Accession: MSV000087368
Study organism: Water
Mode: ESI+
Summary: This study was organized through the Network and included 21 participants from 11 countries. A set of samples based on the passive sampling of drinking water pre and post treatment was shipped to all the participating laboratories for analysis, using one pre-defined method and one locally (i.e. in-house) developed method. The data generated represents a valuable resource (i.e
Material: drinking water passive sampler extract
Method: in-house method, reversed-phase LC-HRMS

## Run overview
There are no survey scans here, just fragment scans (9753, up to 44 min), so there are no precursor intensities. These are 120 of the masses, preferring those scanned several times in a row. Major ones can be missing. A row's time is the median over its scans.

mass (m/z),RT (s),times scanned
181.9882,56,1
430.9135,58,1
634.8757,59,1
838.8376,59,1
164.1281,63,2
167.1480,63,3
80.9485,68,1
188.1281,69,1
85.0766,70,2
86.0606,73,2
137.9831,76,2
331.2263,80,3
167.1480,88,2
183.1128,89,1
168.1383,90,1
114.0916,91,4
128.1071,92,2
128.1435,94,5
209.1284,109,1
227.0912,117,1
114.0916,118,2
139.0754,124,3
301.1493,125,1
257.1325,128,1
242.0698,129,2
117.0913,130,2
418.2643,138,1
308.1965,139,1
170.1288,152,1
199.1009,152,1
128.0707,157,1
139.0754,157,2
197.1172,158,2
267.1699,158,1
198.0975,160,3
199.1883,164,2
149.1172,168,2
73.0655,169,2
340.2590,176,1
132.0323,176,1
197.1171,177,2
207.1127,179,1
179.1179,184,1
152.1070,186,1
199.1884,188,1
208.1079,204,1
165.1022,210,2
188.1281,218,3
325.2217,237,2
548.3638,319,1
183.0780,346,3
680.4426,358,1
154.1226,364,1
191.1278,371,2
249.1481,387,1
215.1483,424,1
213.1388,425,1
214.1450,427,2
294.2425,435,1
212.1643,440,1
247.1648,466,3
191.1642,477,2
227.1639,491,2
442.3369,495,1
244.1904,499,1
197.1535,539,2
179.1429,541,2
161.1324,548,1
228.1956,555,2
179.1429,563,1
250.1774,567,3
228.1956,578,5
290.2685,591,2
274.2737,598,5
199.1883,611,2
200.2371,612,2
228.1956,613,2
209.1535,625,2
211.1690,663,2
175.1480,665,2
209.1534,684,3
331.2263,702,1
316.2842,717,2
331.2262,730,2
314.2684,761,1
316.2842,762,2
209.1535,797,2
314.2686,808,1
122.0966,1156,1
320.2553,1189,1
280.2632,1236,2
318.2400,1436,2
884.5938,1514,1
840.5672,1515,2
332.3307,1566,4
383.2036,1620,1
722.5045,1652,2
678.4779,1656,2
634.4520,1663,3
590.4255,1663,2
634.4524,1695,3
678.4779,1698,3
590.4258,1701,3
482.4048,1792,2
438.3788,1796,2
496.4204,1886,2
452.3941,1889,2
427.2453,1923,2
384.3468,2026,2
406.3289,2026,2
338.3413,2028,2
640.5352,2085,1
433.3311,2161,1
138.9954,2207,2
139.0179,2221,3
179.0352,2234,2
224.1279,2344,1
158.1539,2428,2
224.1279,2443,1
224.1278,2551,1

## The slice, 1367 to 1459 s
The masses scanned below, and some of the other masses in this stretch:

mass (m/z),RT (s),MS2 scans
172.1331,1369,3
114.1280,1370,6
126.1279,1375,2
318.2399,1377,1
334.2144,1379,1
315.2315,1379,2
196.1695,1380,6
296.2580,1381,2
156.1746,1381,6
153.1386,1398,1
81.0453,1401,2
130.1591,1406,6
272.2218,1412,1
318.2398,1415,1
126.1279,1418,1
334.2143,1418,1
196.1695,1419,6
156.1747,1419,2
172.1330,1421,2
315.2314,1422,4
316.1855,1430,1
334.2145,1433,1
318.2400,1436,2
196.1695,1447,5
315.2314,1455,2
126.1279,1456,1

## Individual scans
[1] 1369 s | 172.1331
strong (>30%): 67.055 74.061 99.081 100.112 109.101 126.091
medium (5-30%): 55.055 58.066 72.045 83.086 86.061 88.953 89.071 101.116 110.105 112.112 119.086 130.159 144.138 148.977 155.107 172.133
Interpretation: The ion is C9H18NO2+.
Fragment ions:
- 55.055 C4H7+
- 67.055 C5H7+
- 83.086 C6H11+ (C3H7NO2 lost)
- 99.081 C6H11O+ (C3H7NO lost)
- 109.101 C8H13+ (CH5NO2 lost)
- 119.086 C9H11+ (2 H2O + NH3 lost)
- 155.107 C9H15O2+ (NH3 lost)
- 172.133 C9H18NO2+ (precursor)

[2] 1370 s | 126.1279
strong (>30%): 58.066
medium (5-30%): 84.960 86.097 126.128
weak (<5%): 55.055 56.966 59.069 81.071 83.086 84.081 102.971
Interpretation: The ion is C8H16N+. May be an in-source fragment.
Fragment ions:
- 58.066 C3H8N+ (C5H8 lost)
- 86.097 C5H12N+ (C3H4 lost)
- 126.128 C8H16N+ (precursor)

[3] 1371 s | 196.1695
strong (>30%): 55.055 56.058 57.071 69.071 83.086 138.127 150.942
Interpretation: The ion is C12H22NO+.
Fragment ions:
- 55.055 C4H7+
- 57.071 C4H9+
- 69.071 C5H9+
- 83.086 C6H11+
- 138.127 C9H16N+ (C3H6O lost)

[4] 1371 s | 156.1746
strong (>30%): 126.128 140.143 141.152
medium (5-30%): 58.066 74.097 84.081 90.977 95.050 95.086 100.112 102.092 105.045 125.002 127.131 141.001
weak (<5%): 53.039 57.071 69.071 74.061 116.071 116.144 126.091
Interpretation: The ion is C10H22N+.
Fragment ions:
- 53.039 C4H5+
- 58.066 C3H8N+ (C7H14 lost)
- 69.071 C5H9+ (C5H13N lost)
- 74.097 C4H12N+ (C6H10 lost)
- 84.081 C5H10N+ (C5H12 lost)
- 100.112 C6H14N+ (C4H8 lost)
- 126.128 C8H16N+ (C2H6 lost)
- 140.143 C9H18N+ (CH4 lost)

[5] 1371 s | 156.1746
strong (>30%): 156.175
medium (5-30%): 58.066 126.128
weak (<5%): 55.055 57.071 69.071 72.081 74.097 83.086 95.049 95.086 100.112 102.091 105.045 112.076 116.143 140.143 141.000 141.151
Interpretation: The ion is C10H22N+.
Fragment ions:
- 55.055 C4H7+
- 57.071 C4H9+ (C6H13N lost)
- 58.066 C3H8N+ (C7H14 lost)
- 69.071 C5H9+ (C5H13N lost)
- 72.081 C4H10N+ (C6H12 lost)
- 74.097 C4H12N+ (C6H10 lost)
- 83.086 C6H11+ (C4H11N lost)
- 100.112 C6H14N+ (C4H8 lost)
- 116.143 C7H18N+ (C3H4 lost)
- 126.128 C8H16N+ (C2H6 lost)
- 140.143 C9H18N+ (CH4 lost)
- 156.175 C10H22N+ (precursor)
Ranked candidates for C10H22N [M]+:
- 10% 1,1,4,4-tetramethylazepan-1-ium, CC1(C)CCC[N+](C)(C)CC1
- 4% 1,1,2,2,3,3-hexamethylpyrrolidin-1-ium, CC1(C)CC[N+](C)(C)C1(C)C
- 86% not listed

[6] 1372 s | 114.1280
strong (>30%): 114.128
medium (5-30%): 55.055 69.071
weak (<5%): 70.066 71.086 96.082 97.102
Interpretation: Ion C7H16N+, likely [M+H]+ of C7H15N; structure open.
Fragment ions:
- 55.055 C4H7+ (C3H9N lost)
- 69.071 C5H9+ (C2H7N lost)
- 70.066 C4H8N+ (C3H8 lost)
- 71.086 C5H11+ (C2H5N lost)
- 97.102 C7H13+ (NH3 lost)
- 114.128 C7H16N+ (precursor)
Ranked candidates for C7H15N [M+H]+:
- 10% Azocane, C1CCCNCCC1
- 4% 2,6-Dimethylpiperidine, CC1CCCC(C)N1
- 3% hept-6-en-1-amine, C=CCCCCCN
- 3% N-ethenyl-3-methylbutan-1-amine, C=CNCCC(C)C
- 80% not listed

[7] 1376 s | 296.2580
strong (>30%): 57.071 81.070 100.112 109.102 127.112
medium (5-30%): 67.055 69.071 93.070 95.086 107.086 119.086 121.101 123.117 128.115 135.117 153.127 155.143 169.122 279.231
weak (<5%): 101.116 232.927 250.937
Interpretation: The ion is C18H34NO2+.
Fragment ions:
- 57.071 C4H9+
- 67.055 C5H7+
- 69.071 C5H9+
- 81.070 C6H9+
- 93.070 C7H9+
- 95.086 C7H11+
- 100.112 C6H14N+
- 107.086 C8H11+
- 109.102 C8H13+
- 119.086 C9H11+
- 121.101 C9H13+
- 123.117 C9H15+
- 127.112 C8H15O+
- 135.117 C10H15+
- 153.127 C10H17O+
- 155.143 C10H19O+
- 169.122 C10H17O2+
- 279.231 C18H31O2+ (NH3 lost)

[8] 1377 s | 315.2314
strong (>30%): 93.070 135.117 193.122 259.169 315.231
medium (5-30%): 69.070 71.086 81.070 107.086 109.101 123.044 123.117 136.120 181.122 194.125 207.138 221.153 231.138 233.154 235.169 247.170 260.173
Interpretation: Ion C21H31O2+, likely [M+H]+ of C21H30O2; structure open.
Fragment ions:
- 69.070 C5H9+
- 71.086 C5H11+
- 81.070 C6H9+
- 93.070 C7H9+
- 107.086 C8H11+
- 109.101 C8H13+
- 123.044 C7H7O2+
- 123.117 C9H15+
- 135.117 C10H15+
- 181.122 C11H17O2+
- 193.122 C12H17O2+
- 207.138 C13H19O2+
- 221.153 C14H21O2+ (C7H10 lost)
- 231.138 C15H19O2+ (C6H12 lost)
- 233.154 C15H21O2+ (C6H10 lost)
- 235.169 C15H23O2+ (C6H8 lost)
- 247.170 C16H23O2+ (C5H8 lost)
- 259.169 C17H23O2+ (C4H8 lost)
- 315.231 C21H31O2+ (precursor)
Ranked candidates for C21H30O2 [M+H]+:
- 21% delta9-Tetrahydrocannabinol, CCCCCc1cc(O)c2c(c1)OC(C)(C)C1CCC(C)=CC21
- 19% Cannabidiol, C=C(C)C1CCC(C)=CC1c1c(O)cc(CCCCC)cc1O
- 4% Isotetrahydrocannabinol, C=C(C)C1CCC2(C)CC1c1c(O)cc(CCCCC)cc1O2
- 4% C=C(C)C1CCC=C(C)C1c1c(O)cc(CCCCC)cc1O
- 4% CC=CC1CCC(C)=CC1c1c(O)cc(CCCCC)cc1O
- 48% not listed

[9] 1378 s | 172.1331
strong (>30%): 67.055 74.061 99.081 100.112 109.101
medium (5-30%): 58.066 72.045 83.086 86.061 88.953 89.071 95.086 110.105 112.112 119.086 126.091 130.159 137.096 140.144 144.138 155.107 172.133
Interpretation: The ion is C9H18NO2+.
Fragment ions:
- 67.055 C5H7+
- 83.086 C6H11+ (C3H7NO2 lost)
- 95.086 C7H11+ (C2H7NO2 lost)
- 99.081 C6H11O+ (C3H7NO lost)
- 109.101 C8H13+ (CH5NO2 lost)
- 119.086 C9H11+ (2 H2O + NH3 lost)
- 137.096 C9H13O+ (H2O + NH3 lost)
- 155.107 C9H15O2+ (NH3 lost)
- 172.133 C9H18NO2+ (precursor)

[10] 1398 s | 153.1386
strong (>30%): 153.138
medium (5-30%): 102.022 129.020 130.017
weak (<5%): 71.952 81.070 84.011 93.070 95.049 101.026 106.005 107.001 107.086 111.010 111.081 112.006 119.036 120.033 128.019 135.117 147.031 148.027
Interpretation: Ion formula probably C9H17N2+.

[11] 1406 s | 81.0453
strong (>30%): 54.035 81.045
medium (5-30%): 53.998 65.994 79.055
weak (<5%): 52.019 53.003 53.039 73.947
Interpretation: Losses from the precursor: HCN to 54.035.

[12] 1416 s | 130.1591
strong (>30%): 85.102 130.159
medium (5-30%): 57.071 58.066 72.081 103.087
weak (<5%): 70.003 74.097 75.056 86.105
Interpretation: The ion is C8H20N+. Class: Organonitrogen compounds.
Fragment ions:
- 57.071 C4H9+ (C4H11N lost)
- 58.066 C3H8N+ (C5H12 lost)
- 72.081 C4H10N+ (C4H10 lost)
- 74.097 C4H12N+ (C4H8 lost)
- 85.102 C6H13+ (C2H7N lost)
- 130.159 C8H20N+ (precursor)

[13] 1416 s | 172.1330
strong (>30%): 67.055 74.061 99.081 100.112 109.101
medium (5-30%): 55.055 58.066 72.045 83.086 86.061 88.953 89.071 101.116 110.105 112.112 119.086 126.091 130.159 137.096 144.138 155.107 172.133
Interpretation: The ion is C9H18NO2+.
Fragment ions:
- 55.055 C4H7+
- 67.055 C5H7+
- 83.086 C6H11+ (C3H7NO2 lost)
- 99.081 C6H11O+ (C3H7NO lost)
- 109.101 C8H13+ (CH5NO2 lost)
- 119.086 C9H11+ (2 H2O + NH3 lost)
- 137.096 C9H13O+ (H2O + NH3 lost)
- 155.107 C9H15O2+ (NH3 lost)
- 172.133 C9H18NO2+ (precursor)

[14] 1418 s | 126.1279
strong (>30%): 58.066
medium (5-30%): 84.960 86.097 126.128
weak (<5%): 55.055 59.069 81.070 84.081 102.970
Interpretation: The ion is C8H16N+. May be an in-source fragment.
Fragment ions:
- 58.066 C3H8N+ (C5H8 lost)
- 86.097 C5H12N+ (C3H4 lost)
- 126.128 C8H16N+ (precursor)

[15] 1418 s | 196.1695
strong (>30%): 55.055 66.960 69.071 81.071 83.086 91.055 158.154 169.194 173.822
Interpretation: The ion is C12H22NO+.
Fragment ions:
- 55.055 C4H7+
- 69.071 C5H9+
- 81.071 C6H9+
- 83.086 C6H11+
- 91.055 C7H7+
- 158.154 C9H20NO+ (C3H2 lost)

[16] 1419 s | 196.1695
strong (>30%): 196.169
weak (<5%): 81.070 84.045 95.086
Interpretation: The ion is C12H22NO+.
Fragment ions:
- 81.070 C6H9+
- 84.045 C4H6NO+
- 95.086 C7H11+
- 196.169 C12H22NO+ (precursor)

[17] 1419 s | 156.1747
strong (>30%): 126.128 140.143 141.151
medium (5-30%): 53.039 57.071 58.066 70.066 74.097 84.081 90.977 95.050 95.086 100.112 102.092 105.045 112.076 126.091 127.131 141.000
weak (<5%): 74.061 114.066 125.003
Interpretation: The ion is C10H22N+.
Fragment ions:
- 53.039 C4H5+
- 57.071 C4H9+ (C6H13N lost)
- 58.066 C3H8N+ (C7H14 lost)
- 70.066 C4H8N+ (C6H14 lost)
- 74.097 C4H12N+ (C6H10 lost)
- 84.081 C5H10N+ (C5H12 lost)
- 100.112 C6H14N+ (C4H8 lost)
- 126.128 C8H16N+ (C2H6 lost)
- 140.143 C9H18N+ (CH4 lost)

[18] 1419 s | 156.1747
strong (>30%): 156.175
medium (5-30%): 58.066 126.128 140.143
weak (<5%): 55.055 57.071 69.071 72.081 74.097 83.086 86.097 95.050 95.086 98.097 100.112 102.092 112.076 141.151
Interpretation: The ion is C10H22N+.
Fragment ions:
- 55.055 C4H7+
- 57.071 C4H9+ (C6H13N lost)
- 58.066 C3H8N+ (C7H14 lost)
- 69.071 C5H9+ (C5H13N lost)
- 72.081 C4H10N+ (C6H12 lost)
- 74.097 C4H12N+ (C6H10 lost)
- 83.086 C6H11+ (C4H11N lost)
- 86.097 C5H12N+ (C5H10 lost)
- 98.097 C6H12N+ (C4H10 lost)
- 100.112 C6H14N+ (C4H8 lost)
- 126.128 C8H16N+ (C2H6 lost)
- 140.143 C9H18N+ (CH4 lost)
- 156.175 C10H22N+ (precursor)
Ranked candidates for C10H22N [M]+:
- 10% 1,1,4,4-tetramethylazepan-1-ium, CC1(C)CCC[N+](C)(C)CC1
- 4% 1,1,2,2,3,3-hexamethylpyrrolidin-1-ium, CC1(C)CC[N+](C)(C)C1(C)C
- 86% not listed

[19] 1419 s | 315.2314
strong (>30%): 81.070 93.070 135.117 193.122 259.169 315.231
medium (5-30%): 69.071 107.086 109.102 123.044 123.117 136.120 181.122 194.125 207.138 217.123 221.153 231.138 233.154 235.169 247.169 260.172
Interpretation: Ion C21H31O2+, likely [M+H]+ of C21H30O2; structure open.
Fragment ions:
- 69.071 C5H9+
- 81.070 C6H9+
- 93.070 C7H9+
- 107.086 C8H11+
- 109.102 C8H13+
- 123.044 C7H7O2+
- 123.117 C9H15+
- 135.117 C10H15+
- 181.122 C11H17O2+
- 193.122 C12H17O2+
- 207.138 C13H19O2+
- 217.123 C14H17O2+ (C7H14 lost)
- 221.153 C14H21O2+ (C7H10 lost)
- 231.138 C15H19O2+ (C6H12 lost)
- 233.154 C15H21O2+ (C6H10 lost)
- 235.169 C15H23O2+ (C6H8 lost)
- 247.169 C16H23O2+ (C5H8 lost)
- 259.169 C17H23O2+ (C4H8 lost)
- 315.231 C21H31O2+ (precursor)
Ranked candidates for C21H30O2 [M+H]+:
- 21% delta9-Tetrahydrocannabinol, CCCCCc1cc(O)c2c(c1)OC(C)(C)C1CCC(C)=CC21
- 19% Cannabidiol, C=C(C)C1CCC(C)=CC1c1c(O)cc(CCCCC)cc1O
- 4% Isotetrahydrocannabinol, C=C(C)C1CCC2(C)CC1c1c(O)cc(CCCCC)cc1O2
- 4% C=C(C)C1CCC=C(C)C1c1c(O)cc(CCCCC)cc1O
- 4% CC=CC1CCC(C)=CC1c1c(O)cc(CCCCC)cc1O
- 48% not listed

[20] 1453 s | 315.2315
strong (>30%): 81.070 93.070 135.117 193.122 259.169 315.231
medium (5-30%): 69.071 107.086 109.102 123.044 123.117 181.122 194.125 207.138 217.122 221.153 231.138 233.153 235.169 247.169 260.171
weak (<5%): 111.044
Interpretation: Ion C21H31O2+, likely [M+H]+ of C21H30O2; structure open.
Fragment ions:
- 69.071 C5H9+
- 81.070 C6H9+
- 93.070 C7H9+
- 107.086 C8H11+
- 109.102 C8H13+
- 111.044 C6H7O2+
- 123.044 C7H7O2+
- 123.117 C9H15+
- 135.117 C10H15+
- 181.122 C11H17O2+
- 193.122 C12H17O2+
- 207.138 C13H19O2+
- 217.122 C14H17O2+ (C7H14 lost)
- 221.153 C14H21O2+ (C7H10 lost)
- 231.138 C15H19O2+ (C6H12 lost)
- 233.153 C15H21O2+ (C6H10 lost)
- 235.169 C15H23O2+ (C6H8 lost)
- 247.169 C16H23O2+ (C5H8 lost)
- 259.169 C17H23O2+ (C4H8 lost)
- 315.231 C21H31O2+ (precursor)
Ranked candidates for C21H30O2 [M+H]+:
- 21% delta9-Tetrahydrocannabinol, CCCCCc1cc(O)c2c(c1)OC(C)(C)C1CCC(C)=CC21
- 19% Cannabidiol, C=C(C)C1CCC(C)=CC1c1c(O)cc(CCCCC)cc1O
- 4% Isotetrahydrocannabinol, C=C(C)C1CCC2(C)CC1c1c(O)cc(CCCCC)cc1O2
- 4% C=C(C)C1CCC=C(C)C1c1c(O)cc(CCCCC)cc1O
- 4% CC=CC1CCC(C)=CC1c1c(O)cc(CCCCC)cc1O
- 48% not listed

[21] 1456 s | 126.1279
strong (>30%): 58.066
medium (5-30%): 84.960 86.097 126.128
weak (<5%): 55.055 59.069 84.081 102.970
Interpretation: The ion is C8H16N+. May be an in-source fragment.
Fragment ions:
- 58.066 C3H8N+ (C5H8 lost)
- 86.097 C5H12N+ (C3H4 lost)
- 126.128 C8H16N+ (precursor)

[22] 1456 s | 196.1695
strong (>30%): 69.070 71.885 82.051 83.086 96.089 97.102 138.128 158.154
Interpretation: The ion is C12H22NO+.
Fragment ions:
- 69.070 C5H9+
- 83.086 C6H11+
- 97.102 C7H13+ (C5H9NO lost)
- 138.128 C9H16N+ (C3H6O lost)
- 158.154 C9H20NO+ (C3H2 lost)

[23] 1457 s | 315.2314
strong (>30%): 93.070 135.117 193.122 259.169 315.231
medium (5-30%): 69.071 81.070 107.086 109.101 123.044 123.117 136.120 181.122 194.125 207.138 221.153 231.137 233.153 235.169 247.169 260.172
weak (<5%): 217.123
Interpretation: Ion C21H31O2+, likely [M+H]+ of C21H30O2; structure open.
Fragment ions:
- 69.071 C5H9+
- 81.070 C6H9+
- 93.070 C7H9+
- 107.086 C8H11+
- 109.101 C8H13+
- 123.044 C7H7O2+
- 123.117 C9H15+
- 135.117 C10H15+
- 181.122 C11H17O2+
- 193.122 C12H17O2+
- 207.138 C13H19O2+
- 221.153 C14H21O2+ (C7H10 lost)
- 231.137 C15H19O2+ (C6H12 lost)
- 233.153 C15H21O2+ (C6H10 lost)
- 235.169 C15H23O2+ (C6H8 lost)
- 247.169 C16H23O2+ (C5H8 lost)
- 259.169 C17H23O2+ (C4H8 lost)
- 315.231 C21H31O2+ (precursor)
Ranked candidates for C21H30O2 [M+H]+:
- 21% delta9-Tetrahydrocannabinol, CCCCCc1cc(O)c2c(c1)OC(C)(C)C1CCC(C)=CC21
- 19% Cannabidiol, C=C(C)C1CCC(C)=CC1c1c(O)cc(CCCCC)cc1O
- 4% Isotetrahydrocannabinol, C=C(C)C1CCC2(C)CC1c1c(O)cc(CCCCC)cc1O2
- 4% C=C(C)C1CCC=C(C)C1c1c(O)cc(CCCCC)cc1O
- 4% CC=CC1CCC(C)=CC1c1c(O)cc(CCCCC)cc1O
- 48% not listed

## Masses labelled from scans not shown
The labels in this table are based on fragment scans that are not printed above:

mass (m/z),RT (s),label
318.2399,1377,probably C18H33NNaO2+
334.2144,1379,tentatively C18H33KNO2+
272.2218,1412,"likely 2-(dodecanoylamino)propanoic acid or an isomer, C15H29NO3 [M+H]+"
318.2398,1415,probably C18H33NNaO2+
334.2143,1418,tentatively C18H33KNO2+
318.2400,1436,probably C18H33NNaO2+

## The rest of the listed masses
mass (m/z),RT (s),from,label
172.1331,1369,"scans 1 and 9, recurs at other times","C9H18NO2+ (perhaps background, or a peak's tail)"
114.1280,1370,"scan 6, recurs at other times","probably C7H15N [M+H]+ (perhaps background, or a peak's tail)"
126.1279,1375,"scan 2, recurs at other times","probably C8H16N+ (perhaps background, or a peak's tail)"
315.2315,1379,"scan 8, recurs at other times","probably C21H30O2 [M+H]+ (perhaps background, or a peak's tail)"
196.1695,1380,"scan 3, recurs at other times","C12H22NO+ (perhaps background, or a peak's tail)"
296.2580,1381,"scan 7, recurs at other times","C18H34NO2+ (perhaps background, or a peak's tail)"
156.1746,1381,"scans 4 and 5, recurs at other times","C10H22N+ (perhaps background, or a peak's tail)"
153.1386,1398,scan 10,tentatively C9H17N2+
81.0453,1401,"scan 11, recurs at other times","not assigned (perhaps background, or a peak's tail)"
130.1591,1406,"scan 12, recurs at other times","C8H20N+ (perhaps background, or a peak's tail)"
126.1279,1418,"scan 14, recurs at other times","probably C8H16N+ (perhaps background, or a peak's tail)"
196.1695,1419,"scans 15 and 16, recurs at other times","C12H22NO+ (perhaps background, or a peak's tail)"
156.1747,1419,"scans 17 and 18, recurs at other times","C10H22N+ (perhaps background, or a peak's tail)"
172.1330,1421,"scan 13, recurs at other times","C9H18NO2+ (perhaps background, or a peak's tail)"
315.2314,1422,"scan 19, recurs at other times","probably C21H30O2 [M+H]+ (perhaps background, or a peak's tail)"
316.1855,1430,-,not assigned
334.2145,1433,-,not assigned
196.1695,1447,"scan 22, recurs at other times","C12H22NO+ (perhaps background, or a peak's tail)"
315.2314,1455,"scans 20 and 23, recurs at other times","probably C21H30O2 [M+H]+ (perhaps background, or a peak's tail)"
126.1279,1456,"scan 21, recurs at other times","probably C8H16N+ (perhaps background, or a peak's tail)"